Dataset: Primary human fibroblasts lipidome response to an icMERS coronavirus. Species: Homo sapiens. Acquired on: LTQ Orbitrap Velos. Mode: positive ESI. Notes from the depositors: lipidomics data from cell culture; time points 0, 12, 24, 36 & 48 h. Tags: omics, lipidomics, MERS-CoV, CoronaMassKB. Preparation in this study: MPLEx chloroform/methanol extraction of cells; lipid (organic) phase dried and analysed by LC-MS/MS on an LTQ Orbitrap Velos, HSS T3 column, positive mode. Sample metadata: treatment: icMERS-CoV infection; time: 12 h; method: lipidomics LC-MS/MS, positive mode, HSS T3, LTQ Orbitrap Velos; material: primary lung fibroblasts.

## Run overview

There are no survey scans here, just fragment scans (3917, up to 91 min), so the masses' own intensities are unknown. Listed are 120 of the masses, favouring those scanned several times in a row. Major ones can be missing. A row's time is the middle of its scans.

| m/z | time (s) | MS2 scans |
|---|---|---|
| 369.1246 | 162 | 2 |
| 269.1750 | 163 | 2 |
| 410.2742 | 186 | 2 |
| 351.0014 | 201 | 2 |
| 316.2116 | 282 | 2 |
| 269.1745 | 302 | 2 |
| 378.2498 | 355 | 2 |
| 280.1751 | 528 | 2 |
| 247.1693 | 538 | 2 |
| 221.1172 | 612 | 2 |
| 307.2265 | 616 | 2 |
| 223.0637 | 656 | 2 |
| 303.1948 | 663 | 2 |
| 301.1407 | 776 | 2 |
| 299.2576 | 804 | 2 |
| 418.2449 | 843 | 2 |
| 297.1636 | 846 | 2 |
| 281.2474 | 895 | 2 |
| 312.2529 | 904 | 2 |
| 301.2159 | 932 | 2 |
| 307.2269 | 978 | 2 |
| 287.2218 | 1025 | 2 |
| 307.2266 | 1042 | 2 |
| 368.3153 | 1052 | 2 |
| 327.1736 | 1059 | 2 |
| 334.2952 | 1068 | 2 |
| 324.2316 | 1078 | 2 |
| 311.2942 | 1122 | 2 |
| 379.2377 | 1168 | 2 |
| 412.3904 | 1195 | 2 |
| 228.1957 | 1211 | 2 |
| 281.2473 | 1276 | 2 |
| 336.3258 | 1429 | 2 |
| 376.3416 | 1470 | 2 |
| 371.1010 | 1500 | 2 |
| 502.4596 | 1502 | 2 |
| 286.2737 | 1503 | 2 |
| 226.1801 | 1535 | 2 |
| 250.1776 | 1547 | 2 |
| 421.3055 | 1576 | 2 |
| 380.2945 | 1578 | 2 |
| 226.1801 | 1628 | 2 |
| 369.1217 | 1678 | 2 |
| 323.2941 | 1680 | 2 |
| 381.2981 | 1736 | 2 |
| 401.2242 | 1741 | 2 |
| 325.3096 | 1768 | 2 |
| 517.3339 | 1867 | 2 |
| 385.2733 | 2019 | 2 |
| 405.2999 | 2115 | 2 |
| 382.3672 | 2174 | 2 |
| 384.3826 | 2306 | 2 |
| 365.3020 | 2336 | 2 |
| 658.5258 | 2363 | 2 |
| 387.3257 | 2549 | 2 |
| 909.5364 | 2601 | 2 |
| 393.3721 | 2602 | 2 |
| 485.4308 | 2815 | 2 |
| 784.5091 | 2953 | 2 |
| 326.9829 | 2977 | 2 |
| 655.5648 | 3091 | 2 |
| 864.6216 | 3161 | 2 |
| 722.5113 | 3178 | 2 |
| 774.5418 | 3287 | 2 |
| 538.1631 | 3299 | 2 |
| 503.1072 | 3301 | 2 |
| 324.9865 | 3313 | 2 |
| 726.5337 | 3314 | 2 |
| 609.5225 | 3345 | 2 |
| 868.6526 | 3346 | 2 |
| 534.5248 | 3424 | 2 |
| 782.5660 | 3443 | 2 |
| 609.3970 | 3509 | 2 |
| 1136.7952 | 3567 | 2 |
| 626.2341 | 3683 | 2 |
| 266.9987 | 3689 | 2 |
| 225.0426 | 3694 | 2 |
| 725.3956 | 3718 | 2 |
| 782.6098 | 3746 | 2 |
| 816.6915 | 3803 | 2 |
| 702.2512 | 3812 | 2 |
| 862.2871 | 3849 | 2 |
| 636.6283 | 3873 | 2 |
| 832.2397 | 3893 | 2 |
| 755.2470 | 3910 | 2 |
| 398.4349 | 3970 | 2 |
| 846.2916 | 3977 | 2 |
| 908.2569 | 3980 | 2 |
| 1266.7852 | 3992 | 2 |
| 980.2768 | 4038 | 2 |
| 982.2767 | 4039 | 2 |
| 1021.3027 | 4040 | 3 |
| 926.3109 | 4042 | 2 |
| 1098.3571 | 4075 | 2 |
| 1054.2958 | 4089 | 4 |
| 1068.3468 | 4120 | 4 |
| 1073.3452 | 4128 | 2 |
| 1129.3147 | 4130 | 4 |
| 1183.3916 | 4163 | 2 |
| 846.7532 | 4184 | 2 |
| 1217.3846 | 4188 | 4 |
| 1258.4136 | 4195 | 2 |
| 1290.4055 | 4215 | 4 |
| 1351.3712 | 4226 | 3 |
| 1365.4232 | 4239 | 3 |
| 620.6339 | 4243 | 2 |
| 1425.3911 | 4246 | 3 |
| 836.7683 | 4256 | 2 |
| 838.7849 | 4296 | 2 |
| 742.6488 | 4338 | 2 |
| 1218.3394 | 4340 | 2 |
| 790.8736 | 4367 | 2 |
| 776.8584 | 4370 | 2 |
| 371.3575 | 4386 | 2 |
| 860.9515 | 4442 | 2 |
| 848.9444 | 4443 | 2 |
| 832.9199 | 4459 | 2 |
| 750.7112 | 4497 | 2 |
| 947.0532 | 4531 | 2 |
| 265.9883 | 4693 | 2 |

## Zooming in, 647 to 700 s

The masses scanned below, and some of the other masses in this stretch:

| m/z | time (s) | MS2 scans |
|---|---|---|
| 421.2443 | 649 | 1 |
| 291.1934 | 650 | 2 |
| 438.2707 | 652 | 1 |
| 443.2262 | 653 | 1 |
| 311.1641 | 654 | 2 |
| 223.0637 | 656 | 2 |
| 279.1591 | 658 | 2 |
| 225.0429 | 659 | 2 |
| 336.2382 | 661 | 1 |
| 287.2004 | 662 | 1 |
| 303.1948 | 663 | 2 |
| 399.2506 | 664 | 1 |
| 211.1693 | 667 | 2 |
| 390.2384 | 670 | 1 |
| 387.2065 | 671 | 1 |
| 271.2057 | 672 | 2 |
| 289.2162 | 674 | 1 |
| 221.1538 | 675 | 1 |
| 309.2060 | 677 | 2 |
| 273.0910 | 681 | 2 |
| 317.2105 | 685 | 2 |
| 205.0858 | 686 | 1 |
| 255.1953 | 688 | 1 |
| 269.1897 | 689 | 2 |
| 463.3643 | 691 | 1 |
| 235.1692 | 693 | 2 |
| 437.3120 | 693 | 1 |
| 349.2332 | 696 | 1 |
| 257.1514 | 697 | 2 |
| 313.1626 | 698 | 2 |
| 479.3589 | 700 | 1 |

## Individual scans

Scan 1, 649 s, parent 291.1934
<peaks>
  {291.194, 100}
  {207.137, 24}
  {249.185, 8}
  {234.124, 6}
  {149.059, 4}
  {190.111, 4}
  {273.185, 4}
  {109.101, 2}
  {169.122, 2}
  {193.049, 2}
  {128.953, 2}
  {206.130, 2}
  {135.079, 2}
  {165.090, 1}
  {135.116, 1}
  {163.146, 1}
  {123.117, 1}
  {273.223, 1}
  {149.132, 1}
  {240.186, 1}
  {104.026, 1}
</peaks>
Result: Low-mass fragments fit 169.122 C10H17O2+, 149.132 C11H17+, 123.117 C9H15+, 109.101 C8H13+.

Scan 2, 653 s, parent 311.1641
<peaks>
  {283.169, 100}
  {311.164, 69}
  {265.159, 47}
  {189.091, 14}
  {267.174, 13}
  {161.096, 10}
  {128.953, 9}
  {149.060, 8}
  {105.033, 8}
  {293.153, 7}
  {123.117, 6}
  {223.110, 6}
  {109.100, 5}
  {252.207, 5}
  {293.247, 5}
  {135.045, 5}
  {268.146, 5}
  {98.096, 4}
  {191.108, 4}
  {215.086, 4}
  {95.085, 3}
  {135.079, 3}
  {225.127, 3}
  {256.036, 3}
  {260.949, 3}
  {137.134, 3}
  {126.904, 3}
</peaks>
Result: Ion formula C20H23O3+; adduct and structure open. Confidence 1.00.

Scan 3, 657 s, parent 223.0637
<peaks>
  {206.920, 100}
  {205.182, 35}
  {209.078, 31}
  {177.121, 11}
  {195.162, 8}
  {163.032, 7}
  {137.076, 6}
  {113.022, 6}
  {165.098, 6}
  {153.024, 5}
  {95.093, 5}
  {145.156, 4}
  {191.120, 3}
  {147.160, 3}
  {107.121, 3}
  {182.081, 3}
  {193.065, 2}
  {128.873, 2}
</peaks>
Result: Reads as siloxane background ion. This scan alone may not settle the call. Confidence 0.93.

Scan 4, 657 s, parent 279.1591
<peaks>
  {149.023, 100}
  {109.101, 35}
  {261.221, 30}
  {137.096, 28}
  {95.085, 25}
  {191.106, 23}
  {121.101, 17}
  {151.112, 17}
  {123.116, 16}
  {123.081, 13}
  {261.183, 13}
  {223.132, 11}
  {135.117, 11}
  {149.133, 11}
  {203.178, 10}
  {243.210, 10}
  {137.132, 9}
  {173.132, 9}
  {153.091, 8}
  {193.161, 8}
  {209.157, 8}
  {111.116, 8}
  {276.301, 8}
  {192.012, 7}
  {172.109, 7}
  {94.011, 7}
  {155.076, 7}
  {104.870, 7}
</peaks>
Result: Fragment formulas: 149.023 C8H5O3+, 109.101 C8H13+. C16H23O4+; most likely C16H22O4 as [M+H]+. No structure assigned. Confidence 1.00.
Ranked candidates for C16H22O4 [M+H]+: Dibutyl phthalate, CCCCOC(=O)c1ccccc1C(=O)OCCCC 0.28 | Diisobutyl phthalate, CC(C)COC(=O)c1ccccc1C(=O)OCC(C)C 0.11 | MEHP, CCCCC(CC)COC(=O)c1ccccc1C(=O)O 0.07 | none of these 0.54

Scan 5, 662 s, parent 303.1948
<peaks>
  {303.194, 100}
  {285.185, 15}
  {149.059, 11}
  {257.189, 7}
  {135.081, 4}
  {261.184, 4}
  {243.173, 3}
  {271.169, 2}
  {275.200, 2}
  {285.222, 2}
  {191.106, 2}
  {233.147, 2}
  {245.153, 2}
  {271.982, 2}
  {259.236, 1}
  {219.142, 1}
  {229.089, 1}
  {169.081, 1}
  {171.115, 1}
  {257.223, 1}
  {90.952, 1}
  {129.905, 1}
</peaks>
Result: Fragment formulas: 285.185 C19H25O2+, 271.169 C18H23O2+, 261.184 C17H25O2+, 257.189 C18H25O+, 243.173 C17H23O+, 149.059 C9H9O2+. Ion formula C19H27O3+; adduct and structure open. Confidence 0.99.

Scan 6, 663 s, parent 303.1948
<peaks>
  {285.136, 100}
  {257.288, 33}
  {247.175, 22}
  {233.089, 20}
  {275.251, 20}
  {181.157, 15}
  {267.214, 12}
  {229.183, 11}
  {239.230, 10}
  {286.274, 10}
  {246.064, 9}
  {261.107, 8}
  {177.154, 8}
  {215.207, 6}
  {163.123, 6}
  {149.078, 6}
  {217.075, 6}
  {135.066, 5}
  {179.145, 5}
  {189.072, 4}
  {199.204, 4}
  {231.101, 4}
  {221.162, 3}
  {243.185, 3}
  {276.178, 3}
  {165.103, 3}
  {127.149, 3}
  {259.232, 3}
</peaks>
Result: Ion formula C19H27O3+; adduct and structure open. This scan alone may not settle the call. Some main peaks are unassigned, so the spectrum may be mixed.

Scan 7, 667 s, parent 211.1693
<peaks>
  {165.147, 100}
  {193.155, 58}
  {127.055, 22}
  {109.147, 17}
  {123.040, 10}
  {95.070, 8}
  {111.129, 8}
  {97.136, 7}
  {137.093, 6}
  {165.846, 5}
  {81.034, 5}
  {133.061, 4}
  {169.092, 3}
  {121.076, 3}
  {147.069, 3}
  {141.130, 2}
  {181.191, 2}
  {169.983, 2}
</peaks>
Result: Ion formula C13H23O2+; adduct and structure open. This scan alone may not settle the call. Some main peaks are unassigned, so the spectrum may be mixed.

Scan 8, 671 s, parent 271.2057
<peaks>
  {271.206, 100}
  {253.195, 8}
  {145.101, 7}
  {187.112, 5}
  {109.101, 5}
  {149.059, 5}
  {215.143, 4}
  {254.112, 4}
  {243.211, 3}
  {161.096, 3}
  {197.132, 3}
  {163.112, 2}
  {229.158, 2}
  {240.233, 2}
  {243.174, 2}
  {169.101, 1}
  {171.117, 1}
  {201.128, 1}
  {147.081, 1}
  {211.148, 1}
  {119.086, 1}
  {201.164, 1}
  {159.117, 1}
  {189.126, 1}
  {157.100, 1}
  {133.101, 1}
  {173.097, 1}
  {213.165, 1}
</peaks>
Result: Fragment formulas: 253.195 C19H25+, 145.101 C11H13+. Ion formula C19H27O+; adduct and structure open. Confidence 1.00.

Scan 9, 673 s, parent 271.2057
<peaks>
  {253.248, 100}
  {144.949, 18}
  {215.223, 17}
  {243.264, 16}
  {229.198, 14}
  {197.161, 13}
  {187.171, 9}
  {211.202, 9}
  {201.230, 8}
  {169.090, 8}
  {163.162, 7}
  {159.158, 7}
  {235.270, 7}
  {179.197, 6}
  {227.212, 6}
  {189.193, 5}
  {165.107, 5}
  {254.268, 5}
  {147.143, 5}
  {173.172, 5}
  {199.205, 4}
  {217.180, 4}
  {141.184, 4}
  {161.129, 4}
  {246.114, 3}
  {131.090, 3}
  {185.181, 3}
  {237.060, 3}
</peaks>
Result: Ion formula C19H27O+; adduct and structure open. This scan alone may not settle the call. Some main peaks are unassigned, so the spectrum may be mixed.

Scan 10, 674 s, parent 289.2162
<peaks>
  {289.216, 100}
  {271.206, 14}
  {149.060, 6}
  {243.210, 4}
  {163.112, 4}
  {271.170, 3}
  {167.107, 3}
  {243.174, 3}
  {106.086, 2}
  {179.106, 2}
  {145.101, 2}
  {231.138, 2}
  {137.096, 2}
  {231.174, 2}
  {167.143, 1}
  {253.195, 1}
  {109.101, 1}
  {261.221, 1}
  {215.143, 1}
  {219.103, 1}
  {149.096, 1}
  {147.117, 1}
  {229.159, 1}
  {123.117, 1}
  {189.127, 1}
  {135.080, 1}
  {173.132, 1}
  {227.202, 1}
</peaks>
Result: Assigned product ions: 271.206 C19H27O+, 149.060 C9H9O2+. Ion formula C19H29O2+; adduct and structure open. Confidence 1.00.

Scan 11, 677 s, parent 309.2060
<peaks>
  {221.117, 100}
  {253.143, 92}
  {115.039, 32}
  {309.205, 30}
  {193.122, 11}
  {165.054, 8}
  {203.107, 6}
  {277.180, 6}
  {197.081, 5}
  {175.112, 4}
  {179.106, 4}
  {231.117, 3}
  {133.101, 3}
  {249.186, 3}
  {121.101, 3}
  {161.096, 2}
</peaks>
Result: Assigned ions: 253.143 C14H21O4+, 221.117 C13H17O3+, 115.039 C5H7O3+. C18H29O4+; most likely C18H28O4 as [M+H]+. No structure assigned. Confidence 0.95.

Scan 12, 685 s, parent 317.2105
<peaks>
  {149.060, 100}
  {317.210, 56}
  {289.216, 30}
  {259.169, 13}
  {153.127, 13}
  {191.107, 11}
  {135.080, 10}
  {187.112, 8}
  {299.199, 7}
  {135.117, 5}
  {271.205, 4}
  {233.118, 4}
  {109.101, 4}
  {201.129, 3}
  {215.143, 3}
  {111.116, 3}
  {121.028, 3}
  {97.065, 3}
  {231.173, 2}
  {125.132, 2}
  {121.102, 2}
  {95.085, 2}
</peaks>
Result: Fragment formulas: 289.216 C19H29O2+, 259.169 C17H23O2+, 149.060 C9H9O2+. Ion formula C20H29O3+; adduct and structure open. Confidence 0.99.

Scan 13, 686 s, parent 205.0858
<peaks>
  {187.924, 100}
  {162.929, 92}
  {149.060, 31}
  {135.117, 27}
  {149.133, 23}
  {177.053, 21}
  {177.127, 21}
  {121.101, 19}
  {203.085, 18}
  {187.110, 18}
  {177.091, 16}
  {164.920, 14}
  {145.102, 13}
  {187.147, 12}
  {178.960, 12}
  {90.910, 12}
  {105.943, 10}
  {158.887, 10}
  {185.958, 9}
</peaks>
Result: Tentative composition C12H13O3+. The call may need more than this one scan.

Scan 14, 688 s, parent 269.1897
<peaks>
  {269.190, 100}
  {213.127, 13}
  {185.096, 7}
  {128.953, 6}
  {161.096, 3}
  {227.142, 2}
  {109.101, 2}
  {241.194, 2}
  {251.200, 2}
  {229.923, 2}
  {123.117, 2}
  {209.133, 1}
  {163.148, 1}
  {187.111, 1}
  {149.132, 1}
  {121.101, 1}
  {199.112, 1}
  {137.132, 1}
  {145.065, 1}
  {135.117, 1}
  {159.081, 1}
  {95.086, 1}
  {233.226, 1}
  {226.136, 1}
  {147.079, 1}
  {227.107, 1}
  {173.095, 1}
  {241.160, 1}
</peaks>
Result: Fragments: 213.127 C15H17O+, 185.096 C13H13O+, 161.096 C11H13O+. Tentative composition C19H25O+. Confidence 0.85.

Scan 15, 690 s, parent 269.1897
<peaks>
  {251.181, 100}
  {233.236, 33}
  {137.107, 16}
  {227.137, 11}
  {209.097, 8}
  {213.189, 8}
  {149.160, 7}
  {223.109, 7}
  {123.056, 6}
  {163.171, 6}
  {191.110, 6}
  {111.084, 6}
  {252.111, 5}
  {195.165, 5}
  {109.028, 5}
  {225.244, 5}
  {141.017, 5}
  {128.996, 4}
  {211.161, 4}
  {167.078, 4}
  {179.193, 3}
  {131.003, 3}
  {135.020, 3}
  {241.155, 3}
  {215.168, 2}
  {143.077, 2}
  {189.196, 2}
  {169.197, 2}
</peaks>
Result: Tentative composition C19H25O+. This scan alone may not settle the call.

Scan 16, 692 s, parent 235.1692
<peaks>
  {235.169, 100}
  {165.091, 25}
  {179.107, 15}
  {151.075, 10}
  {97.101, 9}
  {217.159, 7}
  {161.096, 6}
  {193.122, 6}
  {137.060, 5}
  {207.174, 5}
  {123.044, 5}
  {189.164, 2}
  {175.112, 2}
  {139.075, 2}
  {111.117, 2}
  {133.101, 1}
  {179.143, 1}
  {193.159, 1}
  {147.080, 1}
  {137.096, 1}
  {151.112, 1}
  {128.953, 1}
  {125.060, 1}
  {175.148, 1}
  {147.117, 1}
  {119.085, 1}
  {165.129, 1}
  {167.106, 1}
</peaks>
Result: Fragment formulas: 179.107 C11H15O2+, 165.091 C10H13O2+. Ion formula C15H23O2+; adduct and structure open. Confidence 1.00.

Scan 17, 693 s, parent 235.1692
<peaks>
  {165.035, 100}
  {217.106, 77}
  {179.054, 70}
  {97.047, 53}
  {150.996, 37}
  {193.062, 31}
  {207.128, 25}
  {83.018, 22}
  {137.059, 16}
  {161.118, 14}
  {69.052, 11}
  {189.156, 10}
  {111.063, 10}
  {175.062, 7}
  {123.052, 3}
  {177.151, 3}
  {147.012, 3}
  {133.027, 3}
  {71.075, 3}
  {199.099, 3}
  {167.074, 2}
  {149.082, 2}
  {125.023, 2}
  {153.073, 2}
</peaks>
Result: Ion formula C15H23O2+; adduct and structure open. This scan alone may not settle the call. Some main peaks are unassigned, so the spectrum may be mixed.

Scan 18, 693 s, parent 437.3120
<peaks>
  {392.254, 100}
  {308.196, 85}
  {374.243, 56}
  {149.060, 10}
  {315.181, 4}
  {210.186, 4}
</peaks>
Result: Fragment formulas: 392.254 C21H34N3O4+, 308.196 C16H26N3O3+. Tentative composition C23H41N4O4+. Confidence 0.54.

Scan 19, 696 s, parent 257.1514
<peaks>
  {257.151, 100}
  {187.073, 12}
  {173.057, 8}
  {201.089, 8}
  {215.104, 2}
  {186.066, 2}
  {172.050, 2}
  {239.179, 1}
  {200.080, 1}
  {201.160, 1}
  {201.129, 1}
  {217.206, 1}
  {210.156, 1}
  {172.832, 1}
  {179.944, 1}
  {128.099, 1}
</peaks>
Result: C15H22NaO2+; most likely C15H22O2 as [M+Na]+. No structure assigned. This ion alone may not settle the call. Confidence 0.88.

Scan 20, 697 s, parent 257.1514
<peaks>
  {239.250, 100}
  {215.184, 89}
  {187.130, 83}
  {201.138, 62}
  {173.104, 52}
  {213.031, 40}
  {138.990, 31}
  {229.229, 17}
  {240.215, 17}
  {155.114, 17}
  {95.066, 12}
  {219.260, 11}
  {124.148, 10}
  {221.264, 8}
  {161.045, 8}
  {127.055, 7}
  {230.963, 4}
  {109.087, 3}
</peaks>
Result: Tentative composition C15H22NaO2+. This ion alone may not settle the call. Some main peaks are unassigned, so the spectrum may be mixed.

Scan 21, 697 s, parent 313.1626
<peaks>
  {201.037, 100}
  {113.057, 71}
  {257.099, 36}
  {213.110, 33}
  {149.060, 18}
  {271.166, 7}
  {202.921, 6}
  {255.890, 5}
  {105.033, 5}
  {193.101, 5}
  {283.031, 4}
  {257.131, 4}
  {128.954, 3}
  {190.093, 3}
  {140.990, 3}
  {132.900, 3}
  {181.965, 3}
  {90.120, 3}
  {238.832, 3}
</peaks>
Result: Fragments: 257.099 C10H18NaO6+, 213.110 C9H18NaO4+, 201.037 C6H10NaO6+, 113.057 C4H10NaO2+. C14H26NaO6+; most likely C14H26O6 as [M+Na]+. No structure assigned. Confidence 0.73.
Ranked candidates for C14H26O6 [M+Na]+: CC(C)(C)OC(=O)OCCCCOC(=O)OC(C)(C)C (in silico) 0.14 | none of these 0.86

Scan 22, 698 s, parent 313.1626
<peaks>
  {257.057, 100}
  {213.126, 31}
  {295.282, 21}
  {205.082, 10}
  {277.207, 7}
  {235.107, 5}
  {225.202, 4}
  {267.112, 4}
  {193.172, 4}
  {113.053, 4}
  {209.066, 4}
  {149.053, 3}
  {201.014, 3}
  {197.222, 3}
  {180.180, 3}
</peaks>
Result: Tentative composition C14H26NaO6+. This scan alone may not settle the call. Some main peaks are unassigned, so the spectrum may be mixed.

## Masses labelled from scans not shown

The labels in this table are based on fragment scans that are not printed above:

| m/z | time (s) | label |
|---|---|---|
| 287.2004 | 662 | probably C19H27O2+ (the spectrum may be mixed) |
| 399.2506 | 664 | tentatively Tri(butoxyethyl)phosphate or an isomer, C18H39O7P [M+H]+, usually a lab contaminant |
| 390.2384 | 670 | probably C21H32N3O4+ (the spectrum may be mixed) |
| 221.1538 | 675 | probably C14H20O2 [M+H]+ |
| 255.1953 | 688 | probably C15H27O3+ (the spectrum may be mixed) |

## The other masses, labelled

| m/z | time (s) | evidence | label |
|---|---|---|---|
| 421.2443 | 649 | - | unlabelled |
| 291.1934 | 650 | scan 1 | unlabelled |
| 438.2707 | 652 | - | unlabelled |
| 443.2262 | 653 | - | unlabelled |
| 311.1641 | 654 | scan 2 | C20H23O3+ |
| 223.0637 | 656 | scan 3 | probably a siloxane background ion |
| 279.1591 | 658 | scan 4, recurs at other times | probably C16H22O4 [M+H]+ (perhaps background, or a peak's tail) |
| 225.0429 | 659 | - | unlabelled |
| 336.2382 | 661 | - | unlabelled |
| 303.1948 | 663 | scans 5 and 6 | C19H27O3+ |
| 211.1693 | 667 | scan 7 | probably C13H23O2+ (the spectrum may be mixed) |
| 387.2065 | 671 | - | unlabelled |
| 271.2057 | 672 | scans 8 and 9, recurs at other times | C19H27O+ (perhaps background, or a peak's tail) |
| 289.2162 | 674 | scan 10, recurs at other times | C19H29O2+ (perhaps background, or a peak's tail) |
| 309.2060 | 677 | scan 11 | probably C18H28O4 [M+H]+ |
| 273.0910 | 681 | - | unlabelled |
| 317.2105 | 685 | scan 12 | C20H29O3+ |
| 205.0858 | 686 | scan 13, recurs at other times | tentatively C12H13O3+ (perhaps background, or a peak's tail) |
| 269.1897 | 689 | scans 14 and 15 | tentatively C19H25O+ |
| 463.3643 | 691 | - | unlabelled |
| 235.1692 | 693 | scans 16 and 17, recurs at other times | C15H23O2+ (perhaps background, or a peak's tail) |
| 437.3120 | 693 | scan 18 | tentatively C23H41N4O4+ |
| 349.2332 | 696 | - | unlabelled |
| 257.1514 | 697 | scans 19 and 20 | probably C15H22O2 [M+Na]+ |
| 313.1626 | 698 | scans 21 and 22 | probably C14H26O6 [M+Na]+ |
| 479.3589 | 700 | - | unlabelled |